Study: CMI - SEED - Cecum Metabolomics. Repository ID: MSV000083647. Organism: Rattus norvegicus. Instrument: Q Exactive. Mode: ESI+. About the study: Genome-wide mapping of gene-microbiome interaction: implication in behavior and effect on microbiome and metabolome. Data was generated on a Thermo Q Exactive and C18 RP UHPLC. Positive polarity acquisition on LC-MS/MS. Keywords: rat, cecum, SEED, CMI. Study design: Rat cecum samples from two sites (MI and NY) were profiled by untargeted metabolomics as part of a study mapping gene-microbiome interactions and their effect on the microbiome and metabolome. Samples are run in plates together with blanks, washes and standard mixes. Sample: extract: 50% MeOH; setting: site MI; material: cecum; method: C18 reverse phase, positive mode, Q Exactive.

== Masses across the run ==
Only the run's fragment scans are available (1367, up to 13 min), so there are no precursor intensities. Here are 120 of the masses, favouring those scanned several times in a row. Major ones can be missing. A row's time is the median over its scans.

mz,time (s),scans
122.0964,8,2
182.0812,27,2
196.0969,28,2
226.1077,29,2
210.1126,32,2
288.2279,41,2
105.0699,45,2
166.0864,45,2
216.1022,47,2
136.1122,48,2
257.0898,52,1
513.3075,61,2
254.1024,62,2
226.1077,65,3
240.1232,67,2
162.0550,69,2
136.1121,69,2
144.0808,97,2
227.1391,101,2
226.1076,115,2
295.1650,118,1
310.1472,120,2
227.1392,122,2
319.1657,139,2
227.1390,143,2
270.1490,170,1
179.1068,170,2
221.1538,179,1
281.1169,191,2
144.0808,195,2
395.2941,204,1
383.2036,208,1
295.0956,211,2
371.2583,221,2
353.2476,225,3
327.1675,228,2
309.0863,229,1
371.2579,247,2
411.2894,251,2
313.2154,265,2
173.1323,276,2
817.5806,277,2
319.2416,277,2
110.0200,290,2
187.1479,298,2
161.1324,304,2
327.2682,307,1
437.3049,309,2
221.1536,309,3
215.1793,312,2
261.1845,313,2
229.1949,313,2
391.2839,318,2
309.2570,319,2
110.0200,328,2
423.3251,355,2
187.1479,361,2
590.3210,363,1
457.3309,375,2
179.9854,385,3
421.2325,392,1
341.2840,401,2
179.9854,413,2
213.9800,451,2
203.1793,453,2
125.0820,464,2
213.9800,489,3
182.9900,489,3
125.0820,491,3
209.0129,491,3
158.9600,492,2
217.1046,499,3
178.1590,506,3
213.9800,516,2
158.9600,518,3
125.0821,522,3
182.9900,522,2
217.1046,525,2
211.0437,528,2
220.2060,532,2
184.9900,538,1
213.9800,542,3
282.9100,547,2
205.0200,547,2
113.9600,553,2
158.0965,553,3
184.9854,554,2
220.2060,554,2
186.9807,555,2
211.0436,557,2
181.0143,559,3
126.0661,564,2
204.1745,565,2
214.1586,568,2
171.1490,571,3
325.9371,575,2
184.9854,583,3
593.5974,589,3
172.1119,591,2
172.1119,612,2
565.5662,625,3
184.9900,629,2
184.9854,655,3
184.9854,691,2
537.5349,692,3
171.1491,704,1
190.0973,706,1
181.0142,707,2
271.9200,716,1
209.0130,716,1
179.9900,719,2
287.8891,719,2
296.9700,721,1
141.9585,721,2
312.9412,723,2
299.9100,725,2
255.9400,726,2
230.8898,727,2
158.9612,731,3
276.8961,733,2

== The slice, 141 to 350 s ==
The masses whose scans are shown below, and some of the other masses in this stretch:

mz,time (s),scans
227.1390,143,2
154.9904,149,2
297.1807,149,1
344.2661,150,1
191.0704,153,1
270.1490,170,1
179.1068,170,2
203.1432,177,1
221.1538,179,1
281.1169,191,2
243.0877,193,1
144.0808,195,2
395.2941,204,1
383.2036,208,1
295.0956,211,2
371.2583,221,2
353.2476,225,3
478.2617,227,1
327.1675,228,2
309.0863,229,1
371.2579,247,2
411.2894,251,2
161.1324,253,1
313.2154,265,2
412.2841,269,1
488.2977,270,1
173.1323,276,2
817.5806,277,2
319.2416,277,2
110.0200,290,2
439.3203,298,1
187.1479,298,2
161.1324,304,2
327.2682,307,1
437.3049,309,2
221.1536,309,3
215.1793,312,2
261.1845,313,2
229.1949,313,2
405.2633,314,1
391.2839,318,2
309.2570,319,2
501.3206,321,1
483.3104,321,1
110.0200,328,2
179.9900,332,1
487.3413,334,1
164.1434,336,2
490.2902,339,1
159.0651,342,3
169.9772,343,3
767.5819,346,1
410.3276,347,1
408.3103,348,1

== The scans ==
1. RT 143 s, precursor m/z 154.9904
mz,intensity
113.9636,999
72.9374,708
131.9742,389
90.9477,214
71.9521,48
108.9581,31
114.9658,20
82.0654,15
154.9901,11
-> Reads as inorganic or metal-containing ion. Confidence 0.80.

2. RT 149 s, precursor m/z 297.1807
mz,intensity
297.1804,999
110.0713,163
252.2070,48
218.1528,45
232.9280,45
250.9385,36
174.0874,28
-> Reads as inorganic or metal-containing ion. This scan alone may not settle the call. Confidence 0.77.

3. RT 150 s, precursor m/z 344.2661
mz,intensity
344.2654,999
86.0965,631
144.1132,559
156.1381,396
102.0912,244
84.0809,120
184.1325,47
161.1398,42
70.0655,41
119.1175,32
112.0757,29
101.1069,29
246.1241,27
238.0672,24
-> Candidate ion formulas, none certain: C16H34N5O3+ 0.10. Low-mass fragments fit 161.1398 C6H17N4O+, 86.0965 C5H12N+, 84.0809 C5H10N+, 70.0655 C4H8N+. Commonly read as 86.0965 (leucine or isoleucine immonium), 84.0809 (lysine or pipecolate immonium), though other structures fit.

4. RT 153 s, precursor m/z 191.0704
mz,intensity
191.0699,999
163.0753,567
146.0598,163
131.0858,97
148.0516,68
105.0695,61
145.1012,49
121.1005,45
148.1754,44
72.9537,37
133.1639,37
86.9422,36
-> Ion formula probably C11H11O3+. May be an in-source fragment. Confidence 0.52.
Peaks:
  105.0695 C8H9+ (C3H2O3 lost)
  148.0516 C9H8O2+•
  163.0753 C10H11O2+ (CO lost)
  191.0699 precursor

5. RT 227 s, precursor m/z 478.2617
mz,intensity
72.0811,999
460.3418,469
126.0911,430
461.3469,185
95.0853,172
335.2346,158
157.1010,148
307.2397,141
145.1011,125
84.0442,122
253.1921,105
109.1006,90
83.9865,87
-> Composition C26H40NO5S+; not identified further. Confidence 0.98. Likely class: Steroids and steroid derivatives. This scan alone may not settle the call.
Peaks:
  72.0811 C4H10N+
  84.0442 C4H6NO+
  95.0853 C7H11+
  109.1006 C8H13+
  126.0911 C7H12NO+
  145.1011 C11H13+
  157.1010 C12H13+

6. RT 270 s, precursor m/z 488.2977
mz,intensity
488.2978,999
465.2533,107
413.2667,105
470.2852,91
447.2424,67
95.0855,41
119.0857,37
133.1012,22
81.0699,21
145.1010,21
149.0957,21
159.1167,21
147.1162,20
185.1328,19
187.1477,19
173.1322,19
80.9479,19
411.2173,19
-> Ion formula probably C26H43NNaO6+. Confidence 0.55.
Peaks:
  81.0699 C6H9+
  95.0855 C7H11+
  119.0857 C9H11+
  133.1012 C10H13+
  145.1010 C11H13+
  147.1162 C11H15+
  149.0957 C10H13O+
  159.1167 C12H15+
  173.1322 C13H17+
  185.1328 C14H17+
  187.1477 C14H19+
  413.2667 C24H38NaO4+ (C2H5NO2 lost)
  470.2852 C26H41NNaO5+ (H2O lost)
  488.2978 precursor

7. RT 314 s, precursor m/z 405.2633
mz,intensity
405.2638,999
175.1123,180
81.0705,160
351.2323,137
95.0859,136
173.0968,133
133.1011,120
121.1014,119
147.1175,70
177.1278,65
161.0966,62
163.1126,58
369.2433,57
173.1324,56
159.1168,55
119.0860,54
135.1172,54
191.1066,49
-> Likely formula C24H36O5 ([M+H]+, ion C24H37O5+). Confidence 0.94. Likely class: Steroids and steroid derivatives.
Peaks:
  81.0705 C6H9+
  95.0859 C7H11+
  119.0860 C9H11+
  121.1014 C9H13+
  133.1011 C10H13+
  135.1172 C10H15+
  147.1175 C11H15+
  159.1168 C12H15+
  161.0966 C11H13O+
  163.1126 C11H15O+
  173.0968 C12H13O+
  173.1324 C13H17+
  175.1123 C12H15O+
  177.1278 C12H17O+
  191.1066 C12H15O2+
  351.2323 C24H31O2+ (3 H2O lost)
  369.2433 C24H33O3+ (2 H2O lost)
  405.2638 precursor

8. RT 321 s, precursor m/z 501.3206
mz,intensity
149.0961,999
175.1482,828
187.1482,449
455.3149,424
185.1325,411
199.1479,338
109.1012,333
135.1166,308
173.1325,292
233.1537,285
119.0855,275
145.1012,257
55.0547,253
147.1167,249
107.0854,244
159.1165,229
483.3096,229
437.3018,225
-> Likely formula C30H44O6 ([M+H]+, ion C30H45O6+). Confidence 0.97. Likely class: Prenol lipids.
Peaks:
  55.0547 C4H7+
  107.0854 C8H11+
  109.1012 C8H13+
  119.0855 C9H11+
  135.1166 C10H15+
  145.1012 C11H13+
  147.1167 C11H15+
  149.0961 C10H13O+
  159.1165 C12H15+
  173.1325 C13H17+
  175.1482 C13H19+
  185.1325 C14H17+
  187.1482 C14H19+
  199.1479 C15H19+
  233.1537 C15H21O2+
  455.3149 C29H43O4+ (CH2O2 lost)
  483.3096 C30H43O5+ (H2O lost)
Chance of each structure for C30H44O6 [M+H]+:
  Diospyric acid a, C=C1CCC2(C(=O)O)CCC3(C)C(=CCC4C5(C)CCC(O)C(C)(C(=O)O)C5CCC43C)C2C1(C)O, p=8%
  CC1=C(C)C2C3=CCC4C5(C)CC(O)C(O)C(C)(C(=O)O)C5CCC4(C)C3(C)CCC2C(C(=O)O)C1, p=4%
  CC1CC(=O)C2(C)CCC3(C)C(=C(O)C(=O)C4C5(C)CCC(O)C(C)(C(=O)O)C5CCC43C)C2C1C, p=4%
  CC1(C)C=C2C3=CCC4C5(C)CC(O)C(O)C(C)(C(=O)O)C5CCC4(C)C3(C)CCC2(C(=O)O)CC1, p=3%
  other, p=81%

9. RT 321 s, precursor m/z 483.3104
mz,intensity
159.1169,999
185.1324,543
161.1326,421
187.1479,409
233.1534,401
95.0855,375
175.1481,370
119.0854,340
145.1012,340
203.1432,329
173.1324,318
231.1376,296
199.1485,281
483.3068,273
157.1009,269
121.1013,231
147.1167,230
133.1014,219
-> Comes out with scan 8, and the two masses fit one molecule, C30H44O6, as [M+H]+ there and [M+H-H2O]+ here. So this ion is probably C30H43O5+.
Peaks:
  119.0854 C9H11+
  121.1013 C9H13+
  133.1014 C10H13+
  145.1012 C11H13+
  147.1167 C11H15+
  157.1009 C12H13+
  159.1169 C12H15+
  161.1326 C12H17+
  173.1324 C13H17+
  175.1481 C13H19+
  185.1324 C14H17+
  187.1479 C14H19+
  199.1485 C15H19+
  203.1432 C14H19O+
  233.1534 C15H21O2+
  483.3068 precursor

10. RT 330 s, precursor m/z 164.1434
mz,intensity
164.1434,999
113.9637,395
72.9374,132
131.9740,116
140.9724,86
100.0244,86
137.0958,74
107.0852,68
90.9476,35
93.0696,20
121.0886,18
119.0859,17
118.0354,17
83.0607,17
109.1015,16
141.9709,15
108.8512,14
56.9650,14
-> Reads as inorganic or metal-containing ion. This scan alone may not settle the call. Confidence 0.78.

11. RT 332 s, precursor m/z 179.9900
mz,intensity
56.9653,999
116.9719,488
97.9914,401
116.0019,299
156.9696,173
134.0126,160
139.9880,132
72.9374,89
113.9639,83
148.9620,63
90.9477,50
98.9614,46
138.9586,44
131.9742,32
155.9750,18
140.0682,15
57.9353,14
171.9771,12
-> Reads as inorganic or metal-containing ion. Confidence 0.80.

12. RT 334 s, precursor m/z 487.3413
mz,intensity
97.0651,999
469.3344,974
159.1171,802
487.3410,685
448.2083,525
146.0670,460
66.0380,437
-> Likely formula C30H46O5 ([M+H]+, ion C30H47O5+).

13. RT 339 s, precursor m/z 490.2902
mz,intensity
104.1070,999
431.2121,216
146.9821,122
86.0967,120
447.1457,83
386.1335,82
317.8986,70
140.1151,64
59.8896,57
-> Likely the lipid LPC 14:0 (C22H46NO7P, [M+Na]+). This ion alone may not settle the call. Confidence 0.87.
Peaks:
  86.0967 C5H12N+
  104.1070 C5H14NO+
  146.9821 C2H5NaO4P+

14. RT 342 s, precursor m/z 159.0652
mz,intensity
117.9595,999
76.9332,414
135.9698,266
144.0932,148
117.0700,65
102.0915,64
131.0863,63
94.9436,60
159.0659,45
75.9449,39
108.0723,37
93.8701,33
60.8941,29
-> Reads as inorganic or metal-containing ion. Confidence 0.80.

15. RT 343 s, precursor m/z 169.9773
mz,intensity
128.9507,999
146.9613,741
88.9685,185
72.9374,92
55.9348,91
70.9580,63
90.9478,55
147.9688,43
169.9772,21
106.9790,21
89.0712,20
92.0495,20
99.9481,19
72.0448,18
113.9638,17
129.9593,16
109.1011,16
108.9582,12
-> Reads as inorganic or metal-containing ion. Confidence 0.80.

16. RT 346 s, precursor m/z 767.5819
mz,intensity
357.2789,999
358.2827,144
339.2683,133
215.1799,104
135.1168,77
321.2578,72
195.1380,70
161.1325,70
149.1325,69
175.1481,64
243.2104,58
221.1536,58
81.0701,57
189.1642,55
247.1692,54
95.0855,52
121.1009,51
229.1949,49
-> Tentatively CC(CCC(=O)OC1CCC2(C)C(CCC3C2CC(O)C2(C)C(C(C)CCC(=O)O)CCC32)C1)C1CCC2C3CCC4CC(O)CCC4(C)C3CC(O)C12C or a related isomer (C48H78O7, [M+H]+). Confidence 0.51. Likely class: Steroids and steroid derivatives.
Peaks:
  81.0701 C6H9+
  95.0855 C7H11+
  121.1009 C9H13+
  135.1168 C10H15+
  149.1325 C11H17+
  161.1325 C12H17+
  175.1481 C13H19+
  189.1642 C14H21+
  195.1380 C12H19O2+
  215.1799 C16H23+
  221.1536 C14H21O2+
  229.1949 C17H25+
  243.2104 C18H27+
  247.1692 C16H23O2+
  321.2578 C24H33+
  339.2683 C24H35O+
  357.2789 C24H37O2+

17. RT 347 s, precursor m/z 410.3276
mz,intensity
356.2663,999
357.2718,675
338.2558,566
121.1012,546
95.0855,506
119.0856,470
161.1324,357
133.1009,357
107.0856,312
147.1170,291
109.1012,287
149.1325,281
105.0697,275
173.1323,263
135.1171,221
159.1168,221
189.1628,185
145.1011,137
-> Likely formula C24H40O4 ([M+NH4]+, ion C24H44NO4+). This scan alone may not settle the call. Confidence 0.77.
Peaks:
  95.0855 C7H11+
  105.0697 C8H9+
  107.0856 C8H11+
  109.1012 C8H13+
  119.0856 C9H11+
  121.1012 C9H13+
  133.1009 C10H13+
  135.1171 C10H15+
  145.1011 C11H13+
  147.1170 C11H15+
  149.1325 C11H17+
  159.1168 C12H15+
  161.1324 C12H17+
  173.1323 C13H17+
  189.1628 C14H21+
Chance of each structure for C24H40O4 [M+NH4]+:
  Hyodeoxycholic acid, CC(CCC(=O)O)C1CCC2C3CC(O)C4CC(O)CCC4(C)C3CCC12C, p=10%
  C=C1CCCC2C1(C)CCC(C)C2(C)CCC1(C)CCC(C(C)C(=O)O)OO1, p=6%
  CC(CCC(=O)O)C1CCC2C3CCC4CC(O)CCC4(C)C3C(O)CC12C, p=6%
  CC(CCC(=O)O)C1CCC2C3CCC4(O)CC(O)CCC4(C)C3CCC12C, p=5%
  Avideoxycholic acid, CC(CCC(=O)O)C1C(O)CC2C3CCC4CC(O)CCC4(C)C3CCC21C, p=4%
  other, p=69%

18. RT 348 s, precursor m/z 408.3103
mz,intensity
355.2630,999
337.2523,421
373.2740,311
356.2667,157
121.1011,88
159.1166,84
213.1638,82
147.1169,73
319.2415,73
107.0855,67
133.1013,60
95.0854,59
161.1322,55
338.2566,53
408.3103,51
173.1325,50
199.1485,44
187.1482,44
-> Tentatively 7alpha-hydroxy-3-oxo-5beta-cholan-24-oate, CC(CCC(=O)O)C1CCC2C3C(O)CC4CC(=O)CCC4(C)C3CCC12C or a related isomer (C24H38O4, [M+NH4]+). Confidence 0.68. Likely class: Steroids and steroid derivatives.
Peaks:
  95.0854 C7H11+
  107.0855 C8H11+
  121.1011 C9H13+
  133.1013 C10H13+
  147.1169 C11H15+
  159.1166 C12H15+
  161.1322 C12H17+
  173.1325 C13H17+
  187.1482 C14H19+
  199.1485 C15H19+
  213.1638 C16H21+
  319.2415 C24H31+
  337.2523 C24H33O+
  355.2630 C24H35O2+ (2 H2O + NH3 lost)
  373.2740 C24H37O3+ (H2O + NH3 lost)
  408.3103 precursor

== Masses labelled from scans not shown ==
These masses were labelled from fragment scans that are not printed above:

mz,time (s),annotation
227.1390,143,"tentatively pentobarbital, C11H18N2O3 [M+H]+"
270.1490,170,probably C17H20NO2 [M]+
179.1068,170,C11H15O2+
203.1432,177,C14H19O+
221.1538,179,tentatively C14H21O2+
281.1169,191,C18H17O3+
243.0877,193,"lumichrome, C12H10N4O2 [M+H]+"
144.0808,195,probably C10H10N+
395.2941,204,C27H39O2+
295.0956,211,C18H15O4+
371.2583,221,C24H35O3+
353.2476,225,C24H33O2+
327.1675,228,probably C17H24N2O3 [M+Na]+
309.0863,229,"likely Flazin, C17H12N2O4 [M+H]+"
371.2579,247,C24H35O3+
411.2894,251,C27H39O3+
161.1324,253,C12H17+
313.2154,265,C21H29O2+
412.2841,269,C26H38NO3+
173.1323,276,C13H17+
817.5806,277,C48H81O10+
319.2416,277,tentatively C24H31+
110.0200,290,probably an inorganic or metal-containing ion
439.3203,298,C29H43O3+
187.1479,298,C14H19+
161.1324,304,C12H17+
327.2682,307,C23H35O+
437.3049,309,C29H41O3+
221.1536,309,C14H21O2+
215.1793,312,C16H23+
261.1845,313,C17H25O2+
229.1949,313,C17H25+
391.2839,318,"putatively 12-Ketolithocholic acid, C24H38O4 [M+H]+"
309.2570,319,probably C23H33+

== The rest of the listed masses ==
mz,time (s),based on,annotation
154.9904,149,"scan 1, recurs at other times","probably an inorganic or metal-containing ion (perhaps background, or a peak's tail)"
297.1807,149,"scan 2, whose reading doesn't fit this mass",unassigned
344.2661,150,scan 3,unassigned
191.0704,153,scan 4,tentatively C11H11O3+
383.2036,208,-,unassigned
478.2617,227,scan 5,probably C26H40NO5S+
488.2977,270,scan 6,tentatively C26H43NNaO6+
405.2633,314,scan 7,probably C24H36O5 [M+H]+
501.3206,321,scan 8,probably C30H44O6 [M+H]+
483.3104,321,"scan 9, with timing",probably [M+H-H2O]+ of the molecule that gives 501.3206 (C30H44O6)
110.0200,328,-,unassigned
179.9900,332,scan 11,probably an inorganic or metal-containing ion
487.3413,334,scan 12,probably C30H46O5 [M+H]+
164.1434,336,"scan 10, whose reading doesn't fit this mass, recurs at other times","unassigned (perhaps background, or a peak's tail)"
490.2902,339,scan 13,"likely LPC 14:0, C22H46NO7P [M+Na]+"
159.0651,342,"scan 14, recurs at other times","probably an inorganic or metal-containing ion (perhaps background, or a peak's tail)"
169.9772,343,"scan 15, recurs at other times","probably an inorganic or metal-containing ion (perhaps background, or a peak's tail)"
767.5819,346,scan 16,"tentatively CC(CCC(=O)OC1CCC2(C)C(CCC3C2CC(O)C2(C)C(C(C)CCC(=O)O)CCC32)C1)C1CCC2C3CCC4CC(O)CCC4(C)C3CC(O)C12C or an isomer, C48H78O7 [M+H]+"
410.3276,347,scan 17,probably C24H40O4 [M+NH4]+
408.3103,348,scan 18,"tentatively 7alpha-hydroxy-3-oxo-5beta-cholan-24-oate or an isomer, C24H38O4 [M+NH4]+"

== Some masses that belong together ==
- At 321 s, 2 masses probably come from one molecule, C30H44O6: 501.3206 [M+H]+ and 483.3104 [M+H-H2O]+.